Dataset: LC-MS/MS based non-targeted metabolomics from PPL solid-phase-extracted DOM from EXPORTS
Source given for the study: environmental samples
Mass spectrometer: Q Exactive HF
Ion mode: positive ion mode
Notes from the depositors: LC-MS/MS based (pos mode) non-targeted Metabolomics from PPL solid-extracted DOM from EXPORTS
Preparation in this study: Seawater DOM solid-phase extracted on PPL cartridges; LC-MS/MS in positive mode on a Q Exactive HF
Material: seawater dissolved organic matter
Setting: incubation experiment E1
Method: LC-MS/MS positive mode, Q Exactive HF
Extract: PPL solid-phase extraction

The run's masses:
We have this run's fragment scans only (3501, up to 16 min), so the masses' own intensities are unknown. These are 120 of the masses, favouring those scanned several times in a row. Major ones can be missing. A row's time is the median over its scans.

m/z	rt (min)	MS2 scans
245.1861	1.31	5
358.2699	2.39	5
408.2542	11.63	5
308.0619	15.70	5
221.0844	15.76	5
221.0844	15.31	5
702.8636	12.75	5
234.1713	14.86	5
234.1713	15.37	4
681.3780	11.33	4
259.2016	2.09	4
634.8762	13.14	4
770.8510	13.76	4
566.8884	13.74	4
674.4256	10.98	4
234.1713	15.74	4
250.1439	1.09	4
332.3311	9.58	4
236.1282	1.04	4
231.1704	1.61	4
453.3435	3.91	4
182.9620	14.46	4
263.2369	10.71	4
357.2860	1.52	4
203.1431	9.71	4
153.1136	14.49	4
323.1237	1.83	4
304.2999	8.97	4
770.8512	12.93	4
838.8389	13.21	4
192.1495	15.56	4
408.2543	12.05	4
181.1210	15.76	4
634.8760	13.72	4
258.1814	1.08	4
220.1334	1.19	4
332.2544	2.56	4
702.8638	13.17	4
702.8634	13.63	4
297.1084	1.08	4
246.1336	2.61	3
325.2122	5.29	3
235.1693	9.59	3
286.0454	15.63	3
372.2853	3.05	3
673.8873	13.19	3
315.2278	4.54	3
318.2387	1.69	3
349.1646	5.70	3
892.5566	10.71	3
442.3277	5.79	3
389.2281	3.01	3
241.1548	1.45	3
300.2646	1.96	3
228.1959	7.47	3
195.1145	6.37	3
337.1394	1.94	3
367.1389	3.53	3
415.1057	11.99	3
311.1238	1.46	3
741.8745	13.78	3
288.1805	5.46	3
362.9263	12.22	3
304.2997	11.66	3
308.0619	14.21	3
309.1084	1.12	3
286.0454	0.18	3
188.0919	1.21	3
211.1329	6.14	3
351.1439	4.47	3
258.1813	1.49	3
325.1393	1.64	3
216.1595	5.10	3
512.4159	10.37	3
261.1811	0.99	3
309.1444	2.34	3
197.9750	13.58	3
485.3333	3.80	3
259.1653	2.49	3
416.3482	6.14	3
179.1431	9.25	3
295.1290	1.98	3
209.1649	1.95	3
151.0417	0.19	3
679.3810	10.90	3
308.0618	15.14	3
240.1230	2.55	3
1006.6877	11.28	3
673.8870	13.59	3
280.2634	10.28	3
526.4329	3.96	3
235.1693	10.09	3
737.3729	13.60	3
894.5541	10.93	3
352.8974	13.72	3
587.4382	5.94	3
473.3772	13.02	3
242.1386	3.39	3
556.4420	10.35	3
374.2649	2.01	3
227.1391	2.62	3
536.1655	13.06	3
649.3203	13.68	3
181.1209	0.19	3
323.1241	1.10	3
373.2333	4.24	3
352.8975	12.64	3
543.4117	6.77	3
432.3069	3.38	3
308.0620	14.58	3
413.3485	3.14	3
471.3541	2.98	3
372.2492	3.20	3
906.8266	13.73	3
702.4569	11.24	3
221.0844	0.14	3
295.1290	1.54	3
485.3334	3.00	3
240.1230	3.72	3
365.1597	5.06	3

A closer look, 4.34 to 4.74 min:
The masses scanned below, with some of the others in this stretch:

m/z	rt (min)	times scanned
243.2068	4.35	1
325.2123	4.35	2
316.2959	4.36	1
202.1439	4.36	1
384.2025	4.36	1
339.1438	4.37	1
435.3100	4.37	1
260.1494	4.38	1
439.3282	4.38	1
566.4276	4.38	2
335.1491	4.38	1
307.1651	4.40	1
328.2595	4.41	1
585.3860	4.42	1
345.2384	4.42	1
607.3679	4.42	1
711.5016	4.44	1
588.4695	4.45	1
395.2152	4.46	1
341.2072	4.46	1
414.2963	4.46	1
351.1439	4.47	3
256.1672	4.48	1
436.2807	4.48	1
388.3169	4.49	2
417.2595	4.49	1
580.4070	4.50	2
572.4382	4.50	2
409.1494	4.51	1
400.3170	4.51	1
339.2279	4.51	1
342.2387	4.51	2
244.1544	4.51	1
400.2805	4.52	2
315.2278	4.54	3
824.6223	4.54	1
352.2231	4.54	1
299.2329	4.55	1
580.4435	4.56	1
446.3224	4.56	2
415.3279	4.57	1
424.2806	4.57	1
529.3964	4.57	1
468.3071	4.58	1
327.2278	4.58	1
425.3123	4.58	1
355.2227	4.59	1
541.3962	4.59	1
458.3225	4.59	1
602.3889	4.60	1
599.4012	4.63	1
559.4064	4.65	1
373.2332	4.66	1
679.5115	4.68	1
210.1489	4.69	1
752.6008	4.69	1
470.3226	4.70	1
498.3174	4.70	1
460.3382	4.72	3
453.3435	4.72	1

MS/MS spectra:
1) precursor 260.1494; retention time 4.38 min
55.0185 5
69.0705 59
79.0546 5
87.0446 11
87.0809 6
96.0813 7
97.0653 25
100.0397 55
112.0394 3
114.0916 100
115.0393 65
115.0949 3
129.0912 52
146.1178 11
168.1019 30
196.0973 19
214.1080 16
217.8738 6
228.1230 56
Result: Peaks explained: 115.0393 C5H7O3+, 114.0916 C6H12NO+. C12H22NO5+; most likely C12H21NO5 as [M+H]+. No structure assigned.

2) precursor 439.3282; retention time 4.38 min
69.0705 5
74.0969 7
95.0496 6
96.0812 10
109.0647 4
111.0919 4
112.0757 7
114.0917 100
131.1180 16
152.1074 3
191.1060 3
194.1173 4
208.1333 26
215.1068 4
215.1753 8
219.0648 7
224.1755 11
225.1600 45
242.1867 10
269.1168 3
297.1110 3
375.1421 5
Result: Formula candidates: C23H43N4O4+, score 0.24. Small ions: 131.1180 C6H15N2O+, 114.0917 C6H12NO+, 112.0757 C6H10NO+, 96.0812 C6H10N+, 74.0969 C4H12N+.

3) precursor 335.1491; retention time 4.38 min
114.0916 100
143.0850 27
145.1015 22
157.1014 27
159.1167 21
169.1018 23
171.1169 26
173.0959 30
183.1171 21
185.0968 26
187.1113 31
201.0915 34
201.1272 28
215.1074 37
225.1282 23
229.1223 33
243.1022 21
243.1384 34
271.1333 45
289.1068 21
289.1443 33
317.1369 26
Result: Assigned product ions: 289.1443 C17H21O4+, 271.1333 C17H19O3+, 243.1384 C16H19O2+, 229.1223 C15H17O2+, 215.1074 C14H15O2+, 201.0915 C13H13O2+. Composition C18H23O6+; not identified further.

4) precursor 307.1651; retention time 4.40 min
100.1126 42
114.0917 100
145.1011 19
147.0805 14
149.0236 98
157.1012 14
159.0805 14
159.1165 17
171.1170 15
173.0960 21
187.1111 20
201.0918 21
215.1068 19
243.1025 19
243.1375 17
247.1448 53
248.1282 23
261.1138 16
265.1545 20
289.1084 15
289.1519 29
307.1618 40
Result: Assigned product ions: 149.0236 C8H5O3+, 114.0917 C6H12NO+. C16H23N2O4+; most likely C16H22N2O4 as [M+H]+. No structure assigned.

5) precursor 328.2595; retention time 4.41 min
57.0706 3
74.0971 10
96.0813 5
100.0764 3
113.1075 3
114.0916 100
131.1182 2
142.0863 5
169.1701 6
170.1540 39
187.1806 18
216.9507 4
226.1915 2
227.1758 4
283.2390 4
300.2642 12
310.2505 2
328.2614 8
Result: C17H34N3O3+; most likely C17H33N3O3 as [M+H]+. No structure assigned.

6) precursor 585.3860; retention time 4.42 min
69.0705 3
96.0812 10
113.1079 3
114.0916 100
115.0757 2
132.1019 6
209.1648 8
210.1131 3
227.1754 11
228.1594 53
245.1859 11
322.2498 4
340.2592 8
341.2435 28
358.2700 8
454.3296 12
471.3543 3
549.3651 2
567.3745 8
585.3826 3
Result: Assigned product ions: 454.3296 C24H44N3O5+, 341.2435 C18H33N2O4+, 245.1859 C12H25N2O3+, 228.1594 C12H22NO3+, 227.1754 C12H23N2O2+, 114.0916 C6H12NO+. C29H53N4O8+; most likely C29H52N4O8 as [M+H]+. No structure assigned.

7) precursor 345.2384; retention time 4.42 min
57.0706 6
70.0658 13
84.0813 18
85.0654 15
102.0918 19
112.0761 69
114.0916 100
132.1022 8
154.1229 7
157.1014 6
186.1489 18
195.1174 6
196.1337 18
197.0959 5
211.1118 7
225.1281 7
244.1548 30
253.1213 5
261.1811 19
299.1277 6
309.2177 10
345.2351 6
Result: Assigned product ions: 244.1548 C12H22NO4+, 114.0916 C6H12NO+, 112.0761 C6H10NO+. C17H33N2O5+; most likely C17H32N2O5 as [M+H]+. No structure assigned.

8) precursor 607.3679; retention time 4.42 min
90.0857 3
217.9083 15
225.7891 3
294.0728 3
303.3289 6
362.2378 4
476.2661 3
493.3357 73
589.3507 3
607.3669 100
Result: Elutes with scan 6, and together they fit one molecule, C29H52N4O8, as [M+H]+ there and [M+Na]+ here. So this ion is probably C29H52N4NaO8+.

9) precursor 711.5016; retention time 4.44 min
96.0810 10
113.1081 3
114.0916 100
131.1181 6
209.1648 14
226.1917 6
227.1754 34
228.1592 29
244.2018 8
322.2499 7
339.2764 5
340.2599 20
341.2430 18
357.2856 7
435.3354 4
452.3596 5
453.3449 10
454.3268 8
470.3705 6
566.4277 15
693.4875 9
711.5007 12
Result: Assigned ions: 340.2599 C18H34N3O3+, 228.1592 C12H22NO3+, 227.1754 C12H23N2O2+, 114.0916 C6H12NO+. Tentative composition C36H67N6O8+.
Candidates for C36H66N6O8 [M+H]+, with the chance of each: NC(=O)CCCCCNC(=O)CCCCCNC(=O)CCCCCNC(=O)CCCCCNC(=O)CCCCCNC(=O)CCCCC(=O)O (in silico): 0.10 | other: 0.90

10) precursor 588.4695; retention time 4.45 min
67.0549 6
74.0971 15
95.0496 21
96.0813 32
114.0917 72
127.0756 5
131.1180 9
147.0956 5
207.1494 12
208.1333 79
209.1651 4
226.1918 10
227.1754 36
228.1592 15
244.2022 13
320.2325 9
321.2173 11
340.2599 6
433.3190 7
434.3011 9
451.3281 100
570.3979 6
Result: Small ions: 131.1180 C6H15N2O+, 114.0917 C6H12NO+, 96.0813 C6H10N+, 95.0496 C6H7O+, 74.0971 C4H12N+.

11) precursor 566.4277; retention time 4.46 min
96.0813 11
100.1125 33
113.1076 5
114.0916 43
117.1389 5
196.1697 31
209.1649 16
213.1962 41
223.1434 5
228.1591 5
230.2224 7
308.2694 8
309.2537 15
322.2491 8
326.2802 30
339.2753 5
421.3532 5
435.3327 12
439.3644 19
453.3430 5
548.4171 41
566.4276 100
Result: Assigned ions: 548.4171 C30H54N5O4+, 213.1962 C12H25N2O+, 114.0916 C6H12NO+. C30H56N5O5+; most likely C30H55N5O5 as [M+H]+. No structure assigned.

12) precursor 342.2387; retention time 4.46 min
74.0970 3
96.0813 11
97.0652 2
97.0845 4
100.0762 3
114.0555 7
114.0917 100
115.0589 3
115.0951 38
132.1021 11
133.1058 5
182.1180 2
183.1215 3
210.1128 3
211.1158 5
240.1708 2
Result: Fragments: 114.0917 C6H12NO+, 96.0813 C6H10N+. C17H32N3O4+; most likely C17H31N3O4 as [M+H]+. No structure assigned.

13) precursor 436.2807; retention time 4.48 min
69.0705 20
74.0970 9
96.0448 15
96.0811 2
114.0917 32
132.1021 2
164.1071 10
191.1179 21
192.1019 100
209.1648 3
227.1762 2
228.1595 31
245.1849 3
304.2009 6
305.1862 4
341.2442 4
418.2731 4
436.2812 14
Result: Assigned ions: 228.1595 C12H22NO3+, 192.1019 C11H14NO2+, 114.0917 C6H12NO+. C23H38N3O5+; most likely C23H37N3O5 as [M+H]+. No structure assigned. Class: Fatty Acyls.

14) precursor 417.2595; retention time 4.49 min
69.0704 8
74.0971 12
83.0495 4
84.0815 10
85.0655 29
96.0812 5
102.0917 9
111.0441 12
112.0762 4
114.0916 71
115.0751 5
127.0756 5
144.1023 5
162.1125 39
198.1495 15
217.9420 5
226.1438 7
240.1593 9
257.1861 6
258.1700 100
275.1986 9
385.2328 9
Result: Assigned product ions: 258.1700 C13H24NO4+, 198.1495 C11H20NO2+, 162.1125 C7H16NO3+, 114.0916 C6H12NO+, 111.0441 C6H7O2+, 85.0655 C5H9O+. Composition C20H37N2O7+; not identified further.

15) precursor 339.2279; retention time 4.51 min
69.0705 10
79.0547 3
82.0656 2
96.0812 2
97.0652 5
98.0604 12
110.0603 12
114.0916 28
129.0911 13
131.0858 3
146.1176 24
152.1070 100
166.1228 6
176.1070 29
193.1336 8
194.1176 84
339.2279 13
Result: Composition C18H31N2O4+; not identified further.

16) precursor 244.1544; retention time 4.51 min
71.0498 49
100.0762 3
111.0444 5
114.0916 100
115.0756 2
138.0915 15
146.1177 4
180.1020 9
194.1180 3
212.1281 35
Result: Assigned product ions: 212.1281 C11H18NO3+, 138.0915 C8H12NO+, 114.0916 C6H12NO+, 71.0498 C4H7O+. Composition C12H22NO4+; not identified further.

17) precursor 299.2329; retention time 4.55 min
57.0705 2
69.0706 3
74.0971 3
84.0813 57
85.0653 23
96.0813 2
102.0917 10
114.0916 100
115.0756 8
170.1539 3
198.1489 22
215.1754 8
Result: Fragment formulas: 114.0916 C6H12NO+, 84.0813 C5H10N+. C16H31N2O3+; most likely C16H30N2O3 as [M+H]+. No structure assigned.

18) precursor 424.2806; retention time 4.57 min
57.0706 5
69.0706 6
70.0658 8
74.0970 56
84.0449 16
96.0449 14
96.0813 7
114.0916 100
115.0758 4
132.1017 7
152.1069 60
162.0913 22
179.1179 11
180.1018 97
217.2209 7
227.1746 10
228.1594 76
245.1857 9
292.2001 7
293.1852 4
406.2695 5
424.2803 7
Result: Assigned product ions: 228.1594 C12H22NO3+, 180.1018 C10H14NO2+, 114.0916 C6H12NO+. Composition C22H38N3O5+; not identified further.

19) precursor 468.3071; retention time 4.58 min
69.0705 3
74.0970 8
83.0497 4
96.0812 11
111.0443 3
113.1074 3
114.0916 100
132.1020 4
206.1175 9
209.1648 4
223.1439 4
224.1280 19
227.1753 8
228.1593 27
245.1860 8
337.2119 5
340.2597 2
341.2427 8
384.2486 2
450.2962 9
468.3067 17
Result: Assigned ions: 228.1593 C12H22NO3+, 224.1280 C12H18NO3+, 114.0916 C6H12NO+. Composition C24H42N3O6+; not identified further.

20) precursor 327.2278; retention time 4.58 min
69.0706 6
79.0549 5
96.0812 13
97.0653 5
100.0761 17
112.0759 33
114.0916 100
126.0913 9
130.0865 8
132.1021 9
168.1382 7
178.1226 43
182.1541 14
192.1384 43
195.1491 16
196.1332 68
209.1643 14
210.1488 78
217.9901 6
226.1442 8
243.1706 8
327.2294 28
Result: Fragments: 210.1488 C12H20NO2+, 114.0916 C6H12NO+. Composition C17H31N2O4+; not identified further.

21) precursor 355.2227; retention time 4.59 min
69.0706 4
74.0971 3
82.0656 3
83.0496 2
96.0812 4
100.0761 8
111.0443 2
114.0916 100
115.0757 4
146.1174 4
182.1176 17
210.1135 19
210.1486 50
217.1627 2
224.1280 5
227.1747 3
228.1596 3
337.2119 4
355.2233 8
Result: Assigned product ions: 210.1486 C12H20NO2+, 114.0916 C6H12NO+. Composition C18H31N2O5+; not identified further. Possibly formed in the source.

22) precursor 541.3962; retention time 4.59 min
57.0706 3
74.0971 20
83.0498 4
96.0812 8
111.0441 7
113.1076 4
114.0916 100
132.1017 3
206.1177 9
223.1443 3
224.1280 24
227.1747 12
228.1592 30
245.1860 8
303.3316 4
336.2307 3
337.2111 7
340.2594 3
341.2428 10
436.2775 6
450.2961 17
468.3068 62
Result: Composition C28H53N4O6+; not identified further. Another ion of the same compound would help confirm this.

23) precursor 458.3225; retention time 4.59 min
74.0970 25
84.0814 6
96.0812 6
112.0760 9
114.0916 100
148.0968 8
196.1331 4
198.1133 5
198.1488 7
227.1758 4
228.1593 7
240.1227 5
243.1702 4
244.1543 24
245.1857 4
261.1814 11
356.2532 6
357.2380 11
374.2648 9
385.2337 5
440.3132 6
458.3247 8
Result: Assigned product ions: 261.1814 C12H25N2O4+, 244.1543 C12H22NO4+, 114.0916 C6H12NO+, 74.0970 C4H12N+. C23H44N3O6+; most likely C23H43N3O6 as [M+H]+. No structure assigned.

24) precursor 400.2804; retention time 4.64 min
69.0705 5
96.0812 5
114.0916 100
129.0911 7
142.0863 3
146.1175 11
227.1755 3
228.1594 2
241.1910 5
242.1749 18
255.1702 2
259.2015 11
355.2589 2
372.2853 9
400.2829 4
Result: Assigned ions: 259.2015 C13H27N2O3+, 242.1749 C13H24NO3+, 146.1175 C7H16NO2+, 129.0911 C7H13O2+, 114.0916 C6H12NO+, 69.0705 C5H9+. C20H38N3O5+; most likely C20H37N3O5 as [M+H]+. No structure assigned.
Candidates for C20H37N3O5 [M+H]+, with the chance of each: COC(=O)CCCCCNC(=O)CCCCCNC(=O)CCCCCNC=O (in silico): 0.17 | other: 0.83

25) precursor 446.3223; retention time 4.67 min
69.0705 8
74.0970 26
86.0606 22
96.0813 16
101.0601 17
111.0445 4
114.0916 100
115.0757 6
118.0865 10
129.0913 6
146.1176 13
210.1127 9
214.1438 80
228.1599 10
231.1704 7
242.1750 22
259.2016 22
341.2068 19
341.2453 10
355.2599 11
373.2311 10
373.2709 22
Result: Composition C22H44N3O6+; not identified further. Another ion of the same compound would help confirm this.

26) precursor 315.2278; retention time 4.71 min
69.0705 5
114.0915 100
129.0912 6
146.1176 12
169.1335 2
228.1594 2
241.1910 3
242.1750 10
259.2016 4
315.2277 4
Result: Peaks explained: 242.1750 C13H24NO3+, 146.1176 C7H16NO2+, 129.0912 C7H13O2+, 114.0915 C6H12NO+. C16H31N2O4+; most likely C16H30N2O4 as [M+H]+. No structure assigned. Class: Fatty Acyls.
Candidates for C16H30N2O4 [M+H]+, with the chance of each: CCC(=O)NCCCCCC(=O)NCCCCCC(=O)OC (in silico): 0.13 | other: 0.87

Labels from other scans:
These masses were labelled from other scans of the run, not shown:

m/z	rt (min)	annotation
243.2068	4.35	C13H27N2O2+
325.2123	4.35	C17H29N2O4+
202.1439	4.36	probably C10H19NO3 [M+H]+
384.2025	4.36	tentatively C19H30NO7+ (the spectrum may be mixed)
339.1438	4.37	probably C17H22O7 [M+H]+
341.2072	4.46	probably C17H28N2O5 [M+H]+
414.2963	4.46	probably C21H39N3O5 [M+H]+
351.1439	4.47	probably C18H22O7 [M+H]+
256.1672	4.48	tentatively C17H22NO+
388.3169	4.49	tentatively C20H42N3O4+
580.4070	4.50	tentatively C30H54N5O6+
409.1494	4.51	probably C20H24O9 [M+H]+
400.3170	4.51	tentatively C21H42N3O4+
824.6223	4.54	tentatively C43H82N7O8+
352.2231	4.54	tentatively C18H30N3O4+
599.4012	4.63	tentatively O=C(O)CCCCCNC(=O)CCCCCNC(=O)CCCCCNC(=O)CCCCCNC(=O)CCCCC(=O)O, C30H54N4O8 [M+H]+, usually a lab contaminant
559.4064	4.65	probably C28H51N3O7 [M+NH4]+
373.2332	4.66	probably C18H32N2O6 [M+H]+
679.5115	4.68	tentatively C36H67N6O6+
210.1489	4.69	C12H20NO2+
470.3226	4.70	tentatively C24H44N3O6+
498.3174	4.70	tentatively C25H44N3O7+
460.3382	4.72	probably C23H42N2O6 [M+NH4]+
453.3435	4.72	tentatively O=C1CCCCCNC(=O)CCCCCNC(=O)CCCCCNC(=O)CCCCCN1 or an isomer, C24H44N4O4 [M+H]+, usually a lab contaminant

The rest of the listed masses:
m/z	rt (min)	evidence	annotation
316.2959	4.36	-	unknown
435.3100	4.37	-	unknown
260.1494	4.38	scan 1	probably C12H21NO5 [M+H]+
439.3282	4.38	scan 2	unknown
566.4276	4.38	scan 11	probably C30H55N5O5 [M+H]+
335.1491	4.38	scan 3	C18H23O6+
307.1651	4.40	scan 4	probably C16H22N2O4 [M+H]+
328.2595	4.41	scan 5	probably C17H33N3O3 [M+H]+
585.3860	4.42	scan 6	probably C29H52N4O8 [M+H]+
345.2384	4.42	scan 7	probably C17H32N2O5 [M+H]+
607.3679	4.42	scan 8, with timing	probably [M+Na]+ of the molecule that gives 585.3860 (C29H52N4O8)
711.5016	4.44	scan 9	tentatively C36H67N6O8+
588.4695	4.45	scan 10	unknown
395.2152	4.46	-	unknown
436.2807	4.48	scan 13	probably C23H37N3O5 [M+H]+
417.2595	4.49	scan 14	C20H37N2O7+
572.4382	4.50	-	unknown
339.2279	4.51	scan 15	C18H31N2O4+
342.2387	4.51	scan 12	probably C17H31N3O4 [M+H]+
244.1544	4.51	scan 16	C12H22NO4+
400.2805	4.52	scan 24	probably C20H37N3O5 [M+H]+
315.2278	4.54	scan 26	probably C16H30N2O4 [M+H]+
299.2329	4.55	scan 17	probably C16H30N2O3 [M+H]+
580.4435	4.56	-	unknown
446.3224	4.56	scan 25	probably C22H44N3O6+
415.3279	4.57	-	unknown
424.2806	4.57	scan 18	C22H38N3O5+
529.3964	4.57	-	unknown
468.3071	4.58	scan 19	C24H42N3O6+
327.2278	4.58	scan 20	C17H31N2O4+
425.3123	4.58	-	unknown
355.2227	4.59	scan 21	C18H31N2O5+
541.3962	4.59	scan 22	probably C28H53N4O6+
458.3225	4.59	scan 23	probably C23H43N3O6 [M+H]+
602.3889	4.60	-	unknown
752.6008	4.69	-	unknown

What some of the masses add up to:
- At 4.42 min, 2 masses probably come from one molecule, C29H52N4O8: 585.3860 [M+H]+ and 607.3679 [M+Na]+.